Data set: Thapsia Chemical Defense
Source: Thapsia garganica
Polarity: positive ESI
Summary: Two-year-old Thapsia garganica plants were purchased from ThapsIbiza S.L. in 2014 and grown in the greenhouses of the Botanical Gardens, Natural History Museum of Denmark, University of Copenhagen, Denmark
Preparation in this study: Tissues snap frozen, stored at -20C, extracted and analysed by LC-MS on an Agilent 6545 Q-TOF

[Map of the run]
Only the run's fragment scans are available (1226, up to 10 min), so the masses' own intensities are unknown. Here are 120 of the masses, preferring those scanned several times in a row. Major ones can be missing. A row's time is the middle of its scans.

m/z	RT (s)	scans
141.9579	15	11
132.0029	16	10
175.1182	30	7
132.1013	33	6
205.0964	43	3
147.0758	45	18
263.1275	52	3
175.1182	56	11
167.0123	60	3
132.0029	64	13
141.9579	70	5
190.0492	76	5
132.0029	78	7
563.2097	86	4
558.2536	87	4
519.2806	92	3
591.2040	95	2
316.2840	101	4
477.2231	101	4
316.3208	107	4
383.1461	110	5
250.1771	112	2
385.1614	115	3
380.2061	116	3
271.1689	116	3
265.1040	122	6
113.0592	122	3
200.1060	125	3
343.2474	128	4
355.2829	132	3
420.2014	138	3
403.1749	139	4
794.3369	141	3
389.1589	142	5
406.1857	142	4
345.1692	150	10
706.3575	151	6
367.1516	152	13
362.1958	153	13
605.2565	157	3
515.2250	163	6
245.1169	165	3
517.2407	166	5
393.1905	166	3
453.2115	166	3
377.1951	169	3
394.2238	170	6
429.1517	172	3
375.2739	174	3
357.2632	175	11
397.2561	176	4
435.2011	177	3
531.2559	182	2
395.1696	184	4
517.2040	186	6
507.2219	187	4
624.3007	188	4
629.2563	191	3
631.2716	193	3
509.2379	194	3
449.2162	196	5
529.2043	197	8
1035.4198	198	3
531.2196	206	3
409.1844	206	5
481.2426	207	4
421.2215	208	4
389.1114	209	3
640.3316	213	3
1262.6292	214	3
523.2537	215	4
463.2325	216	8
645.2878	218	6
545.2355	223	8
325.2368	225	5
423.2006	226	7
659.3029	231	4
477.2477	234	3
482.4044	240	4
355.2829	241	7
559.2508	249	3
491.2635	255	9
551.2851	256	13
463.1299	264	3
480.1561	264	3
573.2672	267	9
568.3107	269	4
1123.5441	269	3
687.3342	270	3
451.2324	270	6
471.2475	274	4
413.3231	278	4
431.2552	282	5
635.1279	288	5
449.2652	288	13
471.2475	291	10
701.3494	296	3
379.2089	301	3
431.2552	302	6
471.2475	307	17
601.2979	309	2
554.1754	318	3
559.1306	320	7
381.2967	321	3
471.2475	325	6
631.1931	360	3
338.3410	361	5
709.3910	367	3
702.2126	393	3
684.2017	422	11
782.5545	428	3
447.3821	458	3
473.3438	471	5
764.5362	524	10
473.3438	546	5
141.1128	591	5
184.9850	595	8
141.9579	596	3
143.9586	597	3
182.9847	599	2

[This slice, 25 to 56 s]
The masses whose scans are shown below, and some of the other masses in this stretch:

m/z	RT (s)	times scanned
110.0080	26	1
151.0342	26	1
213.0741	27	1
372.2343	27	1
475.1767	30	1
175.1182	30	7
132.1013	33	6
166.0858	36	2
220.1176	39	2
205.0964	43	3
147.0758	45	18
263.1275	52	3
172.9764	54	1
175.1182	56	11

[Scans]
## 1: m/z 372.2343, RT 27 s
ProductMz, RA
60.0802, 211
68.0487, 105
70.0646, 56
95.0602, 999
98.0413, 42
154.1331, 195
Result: Low-mass fragments fit 95.0602 C5H7N2+, 70.0646 C4H8N+, 68.0487 C4H6N+, 60.0802 C3H10N+. No confident formula. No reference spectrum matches.

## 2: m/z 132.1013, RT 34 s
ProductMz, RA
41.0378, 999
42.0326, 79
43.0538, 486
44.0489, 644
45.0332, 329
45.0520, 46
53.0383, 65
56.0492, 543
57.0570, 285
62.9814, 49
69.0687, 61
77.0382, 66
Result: Likely formula C6H13NO2 ([M+H]+, ion C6H14NO2+).
Peaks:
  m/z 69.0687 C5H9+
  m/z 56.0492 C3H6N+
  m/z 53.0383 C4H5+
  m/z 45.0332 C2H5O+
  m/z 44.0489 C2H6N+
  m/z 43.0538 C3H7+
  m/z 42.0326 C2H4N+
  m/z 41.0378 C3H5+
Candidates for C6H13NO2 [M+H]+, with the chance of each:
  Leucine, CC(C)CC(N)C(=O)O, p=15%
  Norleucine, CCCCC(N)C(=O)O, p=6%
  not listed, p=79%

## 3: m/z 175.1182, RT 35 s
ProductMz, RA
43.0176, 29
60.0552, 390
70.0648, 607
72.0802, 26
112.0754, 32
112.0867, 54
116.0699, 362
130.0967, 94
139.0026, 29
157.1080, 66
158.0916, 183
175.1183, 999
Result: Putatively Arginine (C6H14N4O2, [M+H]+): C(=O)(O)C(N)CCCNC(=N)N. Belongs to Organic acids and derivatives > Carboxylic acids and derivatives.
Peaks:
  m/z 175.1183 C6H15N4O2+ (precursor)
  m/z 158.0916 C6H12N3O2+
  m/z 157.1080 C6H13N4O+
  m/z 130.0967 C5H12N3O+
  m/z 116.0699 C5H10NO2+ (*CCCC(N)C(=O)O)
  m/z 112.0867 C5H10N3+
  m/z 72.0802 C4H10N+
  m/z 70.0648 C4H8N+

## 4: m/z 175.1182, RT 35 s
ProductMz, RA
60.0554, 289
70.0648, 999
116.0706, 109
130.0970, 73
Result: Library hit: Arginine; C6H14N4O2; [M+H]+; N=C(N)NCCCC(N)C(=O)O. Compound class: Organic acids and derivatives > Carboxylic acids and derivatives.
Peaks:
  m/z 130.0970 C5H12N3O+
  m/z 116.0706 C5H10NO2+ (*CCCC(N)C(=O)O)
  m/z 70.0648 C4H8N+

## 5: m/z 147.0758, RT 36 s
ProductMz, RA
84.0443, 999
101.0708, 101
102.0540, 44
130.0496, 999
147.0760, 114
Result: [M+H]+ of C5H10N2O3: Glutamine, NC(=O)CCC(N)C(=O)O. Class: Carboxylic acids and derivatives.
Peaks:
  m/z 147.0760 C5H11N2O3+ (precursor)
  m/z 130.0496 C5H8NO3+
  m/z 102.0540 C4H8NO2+
  m/z 101.0708 C4H9N2O+
  m/z 84.0443 C4H6NO+
Candidates for C5H10N2O3 [M+H]+, with the chance of each:
  Glutamine, NC(=O)CCC(N)C(=O)O, p=91%
  not listed, p=9%

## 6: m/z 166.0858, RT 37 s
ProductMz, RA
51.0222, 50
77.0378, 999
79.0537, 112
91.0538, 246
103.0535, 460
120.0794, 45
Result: Ion formula C9H12NO2+; adduct and structure open.
Peaks:
  m/z 120.0794 C8H10N+
  m/z 103.0535 C8H7+
  m/z 91.0538 C7H7+
  m/z 79.0537 C6H7+
  m/z 77.0378 C6H5+
  m/z 51.0222 C4H3+

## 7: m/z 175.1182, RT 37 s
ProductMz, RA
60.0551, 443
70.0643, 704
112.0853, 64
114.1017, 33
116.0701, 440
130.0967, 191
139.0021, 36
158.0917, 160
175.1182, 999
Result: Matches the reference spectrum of Arginine. Formula C6H14N4O2, ion [M+H]+, structure N=C(N)NCCCC(N)C(=O)O. Belongs to Organic acids and derivatives > Carboxylic acids and derivatives.
Peaks:
  m/z 175.1182 C6H15N4O2+ (precursor)
  m/z 158.0917 C6H12N3O2+
  m/z 130.0967 C5H12N3O+
  m/z 116.0701 C5H10NO2+ (*CCCC(N)C(=O)O)
  m/z 114.1017 C5H12N3+
  m/z 112.0853 C5H10N3+
  m/z 70.0643 C4H8N+

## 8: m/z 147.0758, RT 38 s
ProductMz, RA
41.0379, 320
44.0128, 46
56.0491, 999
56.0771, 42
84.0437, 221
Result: Formula C5H10N2O3, ion [M+H]+. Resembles Glutamine (N=C(O)CCC(N)C(=O)O) but not peak for peak; possibly an isomer. (Carboxylic acids and derivatives).
Peaks:
  m/z 84.0437 C4H6NO+
  m/z 56.0491 C3H6N+
  m/z 44.0128 CH2NO+
  m/z 41.0379 C3H5+

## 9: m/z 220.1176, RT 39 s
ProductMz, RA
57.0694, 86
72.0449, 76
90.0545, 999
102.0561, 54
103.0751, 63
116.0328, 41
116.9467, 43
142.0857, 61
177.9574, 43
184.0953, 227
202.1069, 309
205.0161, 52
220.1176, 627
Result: [M+H]+ of C9H17NO5. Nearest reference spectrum pantothenic acid, CC(C)(CO)C(O)C(=O)NCCC(=O)O; the fit is partial, so an isomer is as likely. Compound class: Organooxygen compounds.
Peaks:
  m/z 220.1176 C9H18NO5+ (precursor)
  m/z 202.1069 C9H16NO4+
  m/z 184.0953 C9H14NO3+
  m/z 142.0857 C7H12NO2+
  m/z 116.0328 C4H6NO3+
  m/z 103.0751 C5H11O2+
  m/z 90.0545 C3H8NO2+
  m/z 72.0449 C3H6NO+

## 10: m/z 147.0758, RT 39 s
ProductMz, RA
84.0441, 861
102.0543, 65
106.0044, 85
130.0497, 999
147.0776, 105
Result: [M+H]+ of C5H10N2O3: Glutamine, NC(=O)CCC(N)C(=O)O. Class: Carboxylic acids and derivatives.
Peaks:
  m/z 147.0776 C5H11N2O3+ (precursor)
  m/z 130.0497 C5H8NO3+
  m/z 102.0543 C4H8NO2+
  m/z 84.0441 C4H6NO+
Candidates for C5H10N2O3 [M+H]+, with the chance of each:
  Glutamine, NC(=O)CCC(N)C(=O)O, p=91%
  not listed, p=9%

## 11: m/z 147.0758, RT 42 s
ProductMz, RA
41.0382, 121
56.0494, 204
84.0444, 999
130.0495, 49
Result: Neutral formula C5H10N2O3 ([M+H]+); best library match Glutamine, SMILES N=C(O)CCC(N)C(=O)O. Belongs to Organic acids and derivatives > Carboxylic acids and derivatives.
Peaks:
  m/z 130.0495 C5H8NO3+
  m/z 84.0444 C4H6NO+
  m/z 56.0494 C3H6N+
  m/z 41.0382 C3H5+

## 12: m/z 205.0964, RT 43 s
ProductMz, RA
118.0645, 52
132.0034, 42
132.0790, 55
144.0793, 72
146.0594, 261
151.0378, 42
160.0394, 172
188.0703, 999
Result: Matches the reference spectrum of Tryptophan. Formula C11H12N2O2, ion [M+H]+, structure NC(Cc1c[nH]c2ccccc12)C(=O)O. Alternative with the same formula: O=C(O)CNCc1c[nH]c2ccccc12. Class: Organoheterocyclic compounds / Indoles and derivatives.
Peaks:
  m/z 188.0703 C11H10NO2+
  m/z 146.0594 C9H8NO+
  m/z 144.0793 C10H10N+
  m/z 118.0645 C8H8N+

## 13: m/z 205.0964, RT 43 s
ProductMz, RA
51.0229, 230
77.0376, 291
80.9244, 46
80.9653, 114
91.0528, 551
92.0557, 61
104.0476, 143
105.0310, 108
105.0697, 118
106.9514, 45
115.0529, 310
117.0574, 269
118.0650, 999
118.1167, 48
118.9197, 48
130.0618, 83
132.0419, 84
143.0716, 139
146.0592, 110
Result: C11H12N2O2, [M+H]+: Tryptophan or an isomer (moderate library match). NC(Cc1c[nH]c2ccccc12)C(=O)O. Class: Organoheterocyclic compounds > Indoles and derivatives.
Peaks:
  m/z 143.0716 C10H9N+•
  m/z 118.0650 C8H8N+
  m/z 117.0574 C8H7N+•
  m/z 115.0529 C9H7+
  m/z 91.0528 C7H7+

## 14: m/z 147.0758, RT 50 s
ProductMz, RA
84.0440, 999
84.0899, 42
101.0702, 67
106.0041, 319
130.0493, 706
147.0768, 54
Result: [M+H]+ of C5H10N2O3, probably Glutamine, NC(=O)CCC(N)C(=O)O. Class: Carboxylic acids and derivatives.
Peaks:
  m/z 147.0768 C5H11N2O3+ (precursor)
  m/z 130.0493 C5H8NO3+
  m/z 101.0702 C4H9N2O+
  m/z 84.0440 C4H6NO+
Candidates for C5H10N2O3 [M+H]+, with the chance of each:
  Glutamine, NC(=O)CCC(N)C(=O)O, p=89%
  not listed, p=11%

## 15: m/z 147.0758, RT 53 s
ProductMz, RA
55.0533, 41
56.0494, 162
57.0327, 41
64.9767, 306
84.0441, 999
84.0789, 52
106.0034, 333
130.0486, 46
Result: [M+H]+ of C5H10N2O3, probably Glutamine, NC(=O)CCC(N)C(=O)O. Class: Carboxylic acids and derivatives. A better scan would help confirm this.
Peaks:
  m/z 130.0486 C5H8NO3+
  m/z 84.0441 C4H6NO+
  m/z 57.0327 C3H5O+
  m/z 56.0494 C3H6N+
  m/z 55.0533 C4H7+
Candidates for C5H10N2O3 [M+H]+, with the chance of each:
  Glutamine, NC(=O)CCC(N)C(=O)O, p=85%
  not listed, p=15%

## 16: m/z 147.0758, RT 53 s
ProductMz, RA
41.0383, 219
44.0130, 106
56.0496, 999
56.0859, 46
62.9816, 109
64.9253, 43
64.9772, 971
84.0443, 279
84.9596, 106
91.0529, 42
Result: [M+H]+ of C5H10N2O3; best candidate, uncertain: Glutamine, NC(=O)CCC(N)C(=O)O. Class: Carboxylic acids and derivatives. A better scan would help confirm this.
Peaks:
  m/z 84.0443 C4H6NO+
  m/z 56.0496 C3H6N+
  m/z 44.0130 CH2NO+
  m/z 41.0383 C3H5+
Candidates for C5H10N2O3 [M+H]+, with the chance of each:
  Glutamine, NC(=O)CCC(N)C(=O)O, p=66%
  not listed, p=34%

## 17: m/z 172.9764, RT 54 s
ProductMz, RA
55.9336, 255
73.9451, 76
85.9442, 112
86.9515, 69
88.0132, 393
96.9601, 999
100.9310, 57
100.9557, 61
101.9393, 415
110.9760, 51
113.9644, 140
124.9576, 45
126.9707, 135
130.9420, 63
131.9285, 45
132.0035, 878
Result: Likely inorganic or metal-containing ion.

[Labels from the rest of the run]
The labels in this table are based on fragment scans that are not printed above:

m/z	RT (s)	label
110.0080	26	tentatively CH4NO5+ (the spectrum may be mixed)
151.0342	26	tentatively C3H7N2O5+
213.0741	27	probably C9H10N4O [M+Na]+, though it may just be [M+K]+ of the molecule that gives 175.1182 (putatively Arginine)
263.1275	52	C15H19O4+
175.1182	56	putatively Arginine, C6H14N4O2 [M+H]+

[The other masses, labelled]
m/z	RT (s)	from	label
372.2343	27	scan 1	unassigned
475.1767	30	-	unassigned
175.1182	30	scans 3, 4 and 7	putatively Arginine, C6H14N4O2 [M+H]+
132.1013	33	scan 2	probably C6H13NO2 [M+H]+
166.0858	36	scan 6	C9H12NO2+
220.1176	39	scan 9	tentatively pantothenic acid or an isomer, C9H17NO5 [M+H]+
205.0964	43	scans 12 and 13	putatively Tryptophan or an isomer, C11H12N2O2 [M+H]+
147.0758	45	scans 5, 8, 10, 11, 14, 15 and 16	Glutamine, C5H10N2O3 [M+H]+
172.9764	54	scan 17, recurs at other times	probably an inorganic or metal-containing ion (perhaps background, or a peak's tail)